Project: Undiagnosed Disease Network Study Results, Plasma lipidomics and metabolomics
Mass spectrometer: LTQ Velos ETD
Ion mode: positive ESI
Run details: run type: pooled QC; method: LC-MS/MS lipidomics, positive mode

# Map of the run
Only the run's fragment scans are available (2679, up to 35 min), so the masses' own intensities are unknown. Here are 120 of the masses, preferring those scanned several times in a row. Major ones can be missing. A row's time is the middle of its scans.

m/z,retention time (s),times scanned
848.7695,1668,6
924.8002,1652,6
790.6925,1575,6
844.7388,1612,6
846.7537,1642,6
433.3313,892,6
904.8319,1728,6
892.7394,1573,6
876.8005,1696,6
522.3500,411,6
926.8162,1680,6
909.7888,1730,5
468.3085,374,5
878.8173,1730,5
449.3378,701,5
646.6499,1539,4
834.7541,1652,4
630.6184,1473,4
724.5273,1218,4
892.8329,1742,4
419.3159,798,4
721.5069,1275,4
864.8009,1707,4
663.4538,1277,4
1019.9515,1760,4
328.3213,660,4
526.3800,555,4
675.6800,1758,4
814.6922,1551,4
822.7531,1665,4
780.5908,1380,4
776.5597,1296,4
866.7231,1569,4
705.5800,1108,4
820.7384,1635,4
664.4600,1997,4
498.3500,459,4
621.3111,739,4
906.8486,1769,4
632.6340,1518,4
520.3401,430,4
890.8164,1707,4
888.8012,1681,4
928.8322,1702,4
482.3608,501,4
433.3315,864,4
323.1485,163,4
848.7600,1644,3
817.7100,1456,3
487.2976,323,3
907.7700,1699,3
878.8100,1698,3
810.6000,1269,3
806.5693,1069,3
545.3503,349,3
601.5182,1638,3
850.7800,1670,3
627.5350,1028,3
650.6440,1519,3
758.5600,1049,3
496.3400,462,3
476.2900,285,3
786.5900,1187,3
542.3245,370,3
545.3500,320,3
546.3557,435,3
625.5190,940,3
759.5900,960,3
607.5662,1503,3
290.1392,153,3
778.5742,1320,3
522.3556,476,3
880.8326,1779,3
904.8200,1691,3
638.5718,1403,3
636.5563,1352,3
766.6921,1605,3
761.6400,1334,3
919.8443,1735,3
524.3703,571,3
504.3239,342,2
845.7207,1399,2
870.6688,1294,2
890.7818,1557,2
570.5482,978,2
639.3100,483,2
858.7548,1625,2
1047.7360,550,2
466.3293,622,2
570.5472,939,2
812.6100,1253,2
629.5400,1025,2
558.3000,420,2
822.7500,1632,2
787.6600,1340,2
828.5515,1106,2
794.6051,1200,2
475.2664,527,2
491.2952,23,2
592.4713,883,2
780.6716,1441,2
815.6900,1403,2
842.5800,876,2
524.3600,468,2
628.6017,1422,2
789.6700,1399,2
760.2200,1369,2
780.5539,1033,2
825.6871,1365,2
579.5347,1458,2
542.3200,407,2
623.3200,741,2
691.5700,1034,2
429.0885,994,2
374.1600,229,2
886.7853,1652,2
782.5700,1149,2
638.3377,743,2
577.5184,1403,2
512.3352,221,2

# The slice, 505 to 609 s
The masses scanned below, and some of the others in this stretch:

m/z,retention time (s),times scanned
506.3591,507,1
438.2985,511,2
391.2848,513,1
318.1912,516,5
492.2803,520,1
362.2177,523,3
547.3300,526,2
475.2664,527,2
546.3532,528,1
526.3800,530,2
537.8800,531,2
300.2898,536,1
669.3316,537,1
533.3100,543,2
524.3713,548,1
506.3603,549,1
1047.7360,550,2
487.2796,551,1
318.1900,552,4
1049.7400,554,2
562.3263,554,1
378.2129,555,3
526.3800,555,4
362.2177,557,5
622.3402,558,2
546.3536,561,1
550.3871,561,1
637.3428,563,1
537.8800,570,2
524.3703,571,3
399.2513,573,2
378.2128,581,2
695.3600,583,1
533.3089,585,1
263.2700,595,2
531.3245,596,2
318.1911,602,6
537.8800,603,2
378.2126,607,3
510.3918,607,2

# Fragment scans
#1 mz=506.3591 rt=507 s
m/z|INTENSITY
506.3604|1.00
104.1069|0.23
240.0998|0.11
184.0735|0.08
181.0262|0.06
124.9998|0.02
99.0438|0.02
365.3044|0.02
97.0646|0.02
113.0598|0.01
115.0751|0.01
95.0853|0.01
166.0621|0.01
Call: [M+H]+ of LPC O-18:2, C26H52NO6P. Confidence 0.90.
Annotated peaks:
97.0646 C6H9O+
99.0438 C5H7O2+
104.1069 C5H14NO+
113.0598 C6H9O2+
115.0751 C6H11O2+
124.9998 C2H6O4P+
181.0262 C5H10O5P+
184.0735 C5H15NO4P+
240.0998 C8H19NO5P+
365.3044 C23H41O3+
506.3604 C26H53NO6P+ precursor

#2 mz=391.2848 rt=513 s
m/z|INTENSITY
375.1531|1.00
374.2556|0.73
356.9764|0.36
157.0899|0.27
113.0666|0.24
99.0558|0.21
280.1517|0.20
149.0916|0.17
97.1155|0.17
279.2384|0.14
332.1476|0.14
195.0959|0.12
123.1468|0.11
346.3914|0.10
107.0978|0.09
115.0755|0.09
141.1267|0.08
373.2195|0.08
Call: Composition C24H39O4+; not identified further. A better scan would help confirm this.

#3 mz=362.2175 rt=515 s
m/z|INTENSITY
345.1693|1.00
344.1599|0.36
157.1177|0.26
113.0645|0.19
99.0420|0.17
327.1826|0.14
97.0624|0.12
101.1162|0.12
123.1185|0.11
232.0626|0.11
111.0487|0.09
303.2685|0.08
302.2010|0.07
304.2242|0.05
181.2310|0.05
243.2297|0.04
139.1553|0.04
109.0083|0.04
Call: Composition C17H32NO7+; not identified further. A better scan would help confirm this.

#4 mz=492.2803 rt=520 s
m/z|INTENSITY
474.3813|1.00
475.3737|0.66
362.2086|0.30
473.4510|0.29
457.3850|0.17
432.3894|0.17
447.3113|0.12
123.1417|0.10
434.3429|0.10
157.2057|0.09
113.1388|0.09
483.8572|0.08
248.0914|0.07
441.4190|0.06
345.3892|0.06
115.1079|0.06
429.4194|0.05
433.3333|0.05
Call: Composition C23H42NO10+; not identified further. A better scan would help confirm this.

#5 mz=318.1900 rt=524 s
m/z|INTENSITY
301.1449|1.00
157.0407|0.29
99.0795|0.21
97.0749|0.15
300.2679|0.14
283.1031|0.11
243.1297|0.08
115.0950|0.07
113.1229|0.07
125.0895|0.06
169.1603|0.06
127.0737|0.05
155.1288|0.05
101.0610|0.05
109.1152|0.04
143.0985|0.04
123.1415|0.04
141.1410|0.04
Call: Composition C15H28NO6+; not identified further. A better scan would help confirm this. Much of the strong signal is not assigned to this ion.

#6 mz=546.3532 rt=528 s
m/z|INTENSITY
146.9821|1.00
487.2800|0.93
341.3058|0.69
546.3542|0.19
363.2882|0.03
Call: Probably LPC 18:0, C26H54NO7P, as [M+Na]+. Confidence 0.74.
Annotated peaks:
146.9821 C2H5NaO4P+
341.3058 C21H41O3+
487.2800 C23H45NaO7P+ (C3H9N lost)
546.3542 C26H54NNaO7P+ precursor

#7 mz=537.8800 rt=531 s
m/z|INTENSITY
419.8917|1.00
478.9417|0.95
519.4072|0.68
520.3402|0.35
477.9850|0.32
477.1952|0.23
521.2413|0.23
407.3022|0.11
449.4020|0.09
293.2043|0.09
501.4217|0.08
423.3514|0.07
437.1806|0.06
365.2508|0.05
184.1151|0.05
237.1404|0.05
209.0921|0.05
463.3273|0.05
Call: Likely inorganic or metal-containing ion. A better scan would help confirm this. Confidence 0.78.

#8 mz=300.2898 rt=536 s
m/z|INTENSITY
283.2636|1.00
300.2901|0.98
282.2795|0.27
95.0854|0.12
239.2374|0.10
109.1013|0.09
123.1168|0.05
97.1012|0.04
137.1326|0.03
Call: [M+H]+ of C18H37NO2; probably Palmitoylethanolamide, CCCCCCCCCCCCCCCC(=O)NCCO or a near isomer. Confidence 0.75. Likely class: Organonitrogen compounds.
Annotated peaks:
95.0854 C7H11+
109.1013 C8H13+
123.1168 C9H15+
239.2374 C16H31O+ (C2H7NO lost)
282.2795 C18H36NO+ (H2O lost)
283.2636 C18H35O2+ (NH3 lost)
300.2901 C18H38NO2+ precursor

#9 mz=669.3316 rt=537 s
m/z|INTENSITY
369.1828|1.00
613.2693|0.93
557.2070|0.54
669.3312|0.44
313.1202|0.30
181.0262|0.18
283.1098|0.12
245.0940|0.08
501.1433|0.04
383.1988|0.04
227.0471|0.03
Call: Losses from the precursor: C4H8 to 613.2693. Ranked ion formulas (unconfirmed): C41H46N2NaO5+, score 0.12. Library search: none.

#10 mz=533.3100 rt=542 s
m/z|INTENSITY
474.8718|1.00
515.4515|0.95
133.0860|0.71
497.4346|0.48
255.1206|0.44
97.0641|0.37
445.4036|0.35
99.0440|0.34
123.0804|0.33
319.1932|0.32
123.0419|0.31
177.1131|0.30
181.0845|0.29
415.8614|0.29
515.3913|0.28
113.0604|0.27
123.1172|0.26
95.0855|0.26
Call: Best ion formula, uncertain: C30H45O8+. A better scan would help confirm this.

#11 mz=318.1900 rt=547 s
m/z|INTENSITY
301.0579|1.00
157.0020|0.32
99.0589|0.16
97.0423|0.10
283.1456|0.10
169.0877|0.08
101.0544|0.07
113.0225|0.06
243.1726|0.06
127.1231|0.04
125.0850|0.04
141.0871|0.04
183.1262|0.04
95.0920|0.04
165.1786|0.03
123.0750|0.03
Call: Composition C15H28NO6+; not identified further. A better scan would help confirm this. Much of the strong signal is not assigned to this ion.

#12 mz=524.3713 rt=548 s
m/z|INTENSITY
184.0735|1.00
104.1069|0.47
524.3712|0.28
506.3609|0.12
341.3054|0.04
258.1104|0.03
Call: Fragments are those of a lysophosphatidylcholine. Mass fits LPC 18:0, C26H54NO7P, as [M+H]+.
Annotated peaks:
104.1069 C5H14NO+
184.0735 C5H15NO4P+
506.3609 C26H53NO6P+ (H2O lost)
524.3712 C26H55NO7P+ precursor

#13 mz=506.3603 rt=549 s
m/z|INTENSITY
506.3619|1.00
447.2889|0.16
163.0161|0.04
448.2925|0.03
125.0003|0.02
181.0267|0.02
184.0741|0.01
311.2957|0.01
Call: LPC O-18:2, C26H52NO6P, [M+H]+ (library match).
Annotated peaks:
125.0003 C2H6O4P+
163.0161 C5H8O4P+
181.0267 C5H10O5P+
184.0741 C5H15NO4P+
447.2889 C23H44O6P+ (C3H9N lost)
506.3619 C26H53NO6P+ precursor

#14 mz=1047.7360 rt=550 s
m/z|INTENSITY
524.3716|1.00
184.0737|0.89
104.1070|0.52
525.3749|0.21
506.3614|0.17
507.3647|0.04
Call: Appears at about the same time as scan 12, and the two masses fit one molecule, C26H54NO7P, as [M+H]+ there and [2M+H]+ here. So this ion is probably C52H109N2O14P2+.
Annotated peaks:
104.1070 C5H14NO+
184.0737 C5H15NO4P+

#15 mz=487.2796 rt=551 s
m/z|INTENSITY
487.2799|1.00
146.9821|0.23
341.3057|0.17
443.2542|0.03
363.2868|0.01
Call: Likely formula C23H45O7P ([M+Na]+, ion C23H45NaO7P+). Confidence 0.90. Likely class: Glycerophospholipids.
Annotated peaks:
146.9821 C2H5NaO4P+
341.3057 C21H41O3+ (C2H4NaO4P lost)
487.2799 C23H45NaO7P+ precursor
Chance of each structure for C23H45O7P [M+Na]+:
CCCCCCCCCCCCCCCCCC(=O)OCC(O)COP1(=O)OCCO1 (in silico), p=0.19
other, p=0.81

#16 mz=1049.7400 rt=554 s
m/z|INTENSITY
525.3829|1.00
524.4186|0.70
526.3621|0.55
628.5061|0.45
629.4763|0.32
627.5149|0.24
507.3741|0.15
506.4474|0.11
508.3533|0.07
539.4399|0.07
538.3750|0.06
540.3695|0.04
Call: Composition C52H109N2O14P2+; not identified further. The selected precursor is its M+2 isotope peak.

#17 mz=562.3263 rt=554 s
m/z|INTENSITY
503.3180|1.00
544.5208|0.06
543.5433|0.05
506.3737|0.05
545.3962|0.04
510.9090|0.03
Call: Composition C26H54KNO7P+; not identified further. A better scan would help confirm this.

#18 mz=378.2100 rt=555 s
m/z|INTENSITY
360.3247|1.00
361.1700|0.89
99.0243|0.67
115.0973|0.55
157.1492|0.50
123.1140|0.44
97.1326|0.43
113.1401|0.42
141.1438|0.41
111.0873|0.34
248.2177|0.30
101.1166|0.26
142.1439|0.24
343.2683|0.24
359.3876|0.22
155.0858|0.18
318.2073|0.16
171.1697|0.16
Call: By mass alone: 155.0858 C12H11+, 115.0973 C4H11N4+. Formula: undetermined. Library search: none.

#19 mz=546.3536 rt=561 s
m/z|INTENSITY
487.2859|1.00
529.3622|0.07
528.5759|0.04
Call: Best ion formula, uncertain: C26H54NNaO7P+. Much of the strong signal is not assigned to this ion.

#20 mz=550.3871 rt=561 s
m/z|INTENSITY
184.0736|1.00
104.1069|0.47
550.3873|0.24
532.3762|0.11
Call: Level 3: LPC 20:1 | C28H56NO7P | [M+H]+. Double-bond position and branching are not determined.
Annotated peaks:
104.1069 C5H14NO+
184.0736 C5H15NO4P+
532.3762 C28H55NO6P+ (H2O lost)
550.3873 C28H57NO7P+ precursor

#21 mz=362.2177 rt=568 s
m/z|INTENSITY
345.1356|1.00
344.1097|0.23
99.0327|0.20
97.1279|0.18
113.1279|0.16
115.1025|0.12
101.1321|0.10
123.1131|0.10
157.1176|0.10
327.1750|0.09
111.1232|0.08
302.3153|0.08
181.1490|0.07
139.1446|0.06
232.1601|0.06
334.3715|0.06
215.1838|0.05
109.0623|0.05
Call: Composition C17H32NO7+; not identified further. A better scan would help confirm this.

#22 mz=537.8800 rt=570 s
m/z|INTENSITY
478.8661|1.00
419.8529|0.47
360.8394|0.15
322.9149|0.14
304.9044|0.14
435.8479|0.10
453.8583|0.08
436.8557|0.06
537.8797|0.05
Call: Likely inorganic or metal-containing ion. Confidence 0.80.

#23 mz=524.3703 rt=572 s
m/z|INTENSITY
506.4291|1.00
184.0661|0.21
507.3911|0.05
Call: Composition C26H55NO7P+; not identified further. A better scan would help confirm this. Much of the strong signal is not assigned to this ion.

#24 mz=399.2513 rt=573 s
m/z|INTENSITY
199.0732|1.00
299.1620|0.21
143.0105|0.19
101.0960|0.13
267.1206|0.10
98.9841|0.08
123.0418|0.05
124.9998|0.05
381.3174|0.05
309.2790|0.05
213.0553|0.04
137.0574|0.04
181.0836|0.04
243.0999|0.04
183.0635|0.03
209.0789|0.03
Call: [M+H]+ of C18H39O7P, probably Tri(butoxyethyl)phosphate, CCCCOCCOP(=O)(OCCOCCCC)OCCOCCCC. Confidence 0.89. Likely class: Organic phosphoric acids and derivatives.
Annotated peaks:
98.9841 H4O4P+
101.0960 C6H13O+ (*CCOCCCC)
124.9998 C2H6O4P+
143.0105 C2H8O5P+
199.0732 C6H16O5P+
299.1620 C12H28O6P+ (*OP(=O)(OCCOCCCC)OCCOCCCC)
Chance of each structure for C18H39O7P [M+H]+:
Tri(butoxyethyl)phosphate, CCCCOCCOP(=O)(OCCOCCCC)OCCOCCCC, p=0.89
other, p=0.11

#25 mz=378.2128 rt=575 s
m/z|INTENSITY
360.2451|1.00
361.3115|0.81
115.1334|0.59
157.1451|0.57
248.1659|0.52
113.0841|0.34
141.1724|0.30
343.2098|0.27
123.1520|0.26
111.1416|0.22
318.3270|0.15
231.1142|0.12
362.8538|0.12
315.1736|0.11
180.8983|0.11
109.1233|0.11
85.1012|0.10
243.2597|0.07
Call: Best ion formula, uncertain: C17H32NO8+. A better scan would help confirm this.

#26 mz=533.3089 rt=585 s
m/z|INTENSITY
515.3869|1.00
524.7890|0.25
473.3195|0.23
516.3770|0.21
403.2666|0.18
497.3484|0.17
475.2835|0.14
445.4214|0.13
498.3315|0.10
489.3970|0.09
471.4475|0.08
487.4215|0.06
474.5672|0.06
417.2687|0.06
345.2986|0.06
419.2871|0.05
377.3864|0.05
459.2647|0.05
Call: Best ion formula, uncertain: C30H45O8+. A better scan would help confirm this.

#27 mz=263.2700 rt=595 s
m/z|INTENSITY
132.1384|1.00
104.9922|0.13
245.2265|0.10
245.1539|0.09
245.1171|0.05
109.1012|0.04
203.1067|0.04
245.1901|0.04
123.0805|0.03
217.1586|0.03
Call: Best ion formula, uncertain: C14H35N2O2+. Confidence 0.74.
Annotated peaks:
109.1012 C8H13+
132.1384 C7H18NO+ (C7H17NO lost)

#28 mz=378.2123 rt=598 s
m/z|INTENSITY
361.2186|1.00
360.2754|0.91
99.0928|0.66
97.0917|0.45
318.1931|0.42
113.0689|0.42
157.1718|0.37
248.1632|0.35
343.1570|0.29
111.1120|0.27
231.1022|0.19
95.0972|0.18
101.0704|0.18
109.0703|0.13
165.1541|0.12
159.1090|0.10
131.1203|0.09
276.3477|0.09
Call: Best ion formula, uncertain: C17H32NO8+. A better scan would help confirm this.

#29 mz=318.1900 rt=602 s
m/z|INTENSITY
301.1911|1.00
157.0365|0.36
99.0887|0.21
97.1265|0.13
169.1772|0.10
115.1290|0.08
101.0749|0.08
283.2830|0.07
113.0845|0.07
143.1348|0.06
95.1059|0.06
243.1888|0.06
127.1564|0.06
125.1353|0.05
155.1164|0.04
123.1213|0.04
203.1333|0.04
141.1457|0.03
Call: Composition C15H28NO6+; not identified further. A better scan would help confirm this.

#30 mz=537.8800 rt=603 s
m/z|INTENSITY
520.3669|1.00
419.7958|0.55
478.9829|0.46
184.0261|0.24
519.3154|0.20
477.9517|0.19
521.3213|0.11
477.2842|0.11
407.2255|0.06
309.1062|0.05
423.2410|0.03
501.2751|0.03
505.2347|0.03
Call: Likely inorganic or metal-containing ion. A better scan would help confirm this. Confidence 0.78.

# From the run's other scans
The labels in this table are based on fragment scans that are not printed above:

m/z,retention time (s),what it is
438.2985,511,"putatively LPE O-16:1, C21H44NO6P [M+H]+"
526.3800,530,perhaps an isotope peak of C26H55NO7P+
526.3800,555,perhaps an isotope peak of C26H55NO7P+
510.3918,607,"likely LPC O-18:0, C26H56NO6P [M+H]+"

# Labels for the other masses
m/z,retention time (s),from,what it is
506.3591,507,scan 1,"LPC O-18:2, C26H52NO6P [M+H]+"
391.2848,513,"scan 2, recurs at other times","probably C24H39O4+ (perhaps background, or a peak's tail)"
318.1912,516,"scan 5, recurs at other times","probably C15H28NO6+ (the spectrum may be mixed) (perhaps background, or a peak's tail)"
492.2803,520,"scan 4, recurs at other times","probably C23H42NO10+ (perhaps background, or a peak's tail)"
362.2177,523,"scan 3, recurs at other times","probably C17H32NO7+ (perhaps background, or a peak's tail)"
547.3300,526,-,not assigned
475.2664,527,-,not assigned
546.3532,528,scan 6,"likely LPC 18:0, C26H54NO7P [M+Na]+"
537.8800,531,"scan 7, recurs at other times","probably an inorganic or metal-containing ion (perhaps background, or a peak's tail)"
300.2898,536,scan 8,"likely Palmitoylethanolamide or an isomer, C18H37NO2 [M+H]+"
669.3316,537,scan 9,not assigned
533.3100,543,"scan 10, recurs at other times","tentatively C30H45O8+ (perhaps background, or a peak's tail)"
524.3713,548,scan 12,"LPC 18:0, C26H54NO7P [M+H]+"
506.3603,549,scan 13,"putatively LPC O-18:2, C26H52NO6P [M+H]+"
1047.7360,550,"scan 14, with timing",probably [2M+H]+ of the molecule that gives 524.3713 (LPC 18:0)
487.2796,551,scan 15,probably C23H45O7P [M+Na]+
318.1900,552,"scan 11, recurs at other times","probably C15H28NO6+ (the spectrum may be mixed) (perhaps background, or a peak's tail)"
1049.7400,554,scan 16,perhaps an isotope peak of C52H109N2O14P2+
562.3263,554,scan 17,probably C26H54KNO7P+
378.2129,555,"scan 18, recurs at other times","not assigned (perhaps background, or a peak's tail)"
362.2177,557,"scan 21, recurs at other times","probably C17H32NO7+ (perhaps background, or a peak's tail)"
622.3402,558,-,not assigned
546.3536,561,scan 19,tentatively C26H54NNaO7P+ (the spectrum may be mixed)
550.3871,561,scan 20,"LPC 20:1, C28H56NO7P [M+H]+"
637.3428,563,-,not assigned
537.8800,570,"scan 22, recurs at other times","probably an inorganic or metal-containing ion (perhaps background, or a peak's tail)"
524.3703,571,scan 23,probably C26H55NO7P+ (the spectrum may be mixed)
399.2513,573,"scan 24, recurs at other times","likely Tri(butoxyethyl)phosphate, C18H39O7P [M+H]+, usually a lab contaminant (perhaps background, or a peak's tail)"
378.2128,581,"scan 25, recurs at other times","tentatively C17H32NO8+ (perhaps background, or a peak's tail)"
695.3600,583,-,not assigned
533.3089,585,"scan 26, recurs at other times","tentatively C30H45O8+ (perhaps background, or a peak's tail)"
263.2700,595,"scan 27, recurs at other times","tentatively C14H35N2O2+ (perhaps background, or a peak's tail)"
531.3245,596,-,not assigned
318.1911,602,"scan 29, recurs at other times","probably C15H28NO6+ (perhaps background, or a peak's tail)"
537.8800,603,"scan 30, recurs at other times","probably an inorganic or metal-containing ion (perhaps background, or a peak's tail)"
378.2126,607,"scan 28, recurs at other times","tentatively C17H32NO8+ (perhaps background, or a peak's tail)"

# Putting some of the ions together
- At 548 s, 2 masses probably come from one molecule, LPC 18:0 (C26H54NO7P): 524.3713 [M+H]+ and 1047.7360 [2M+H]+.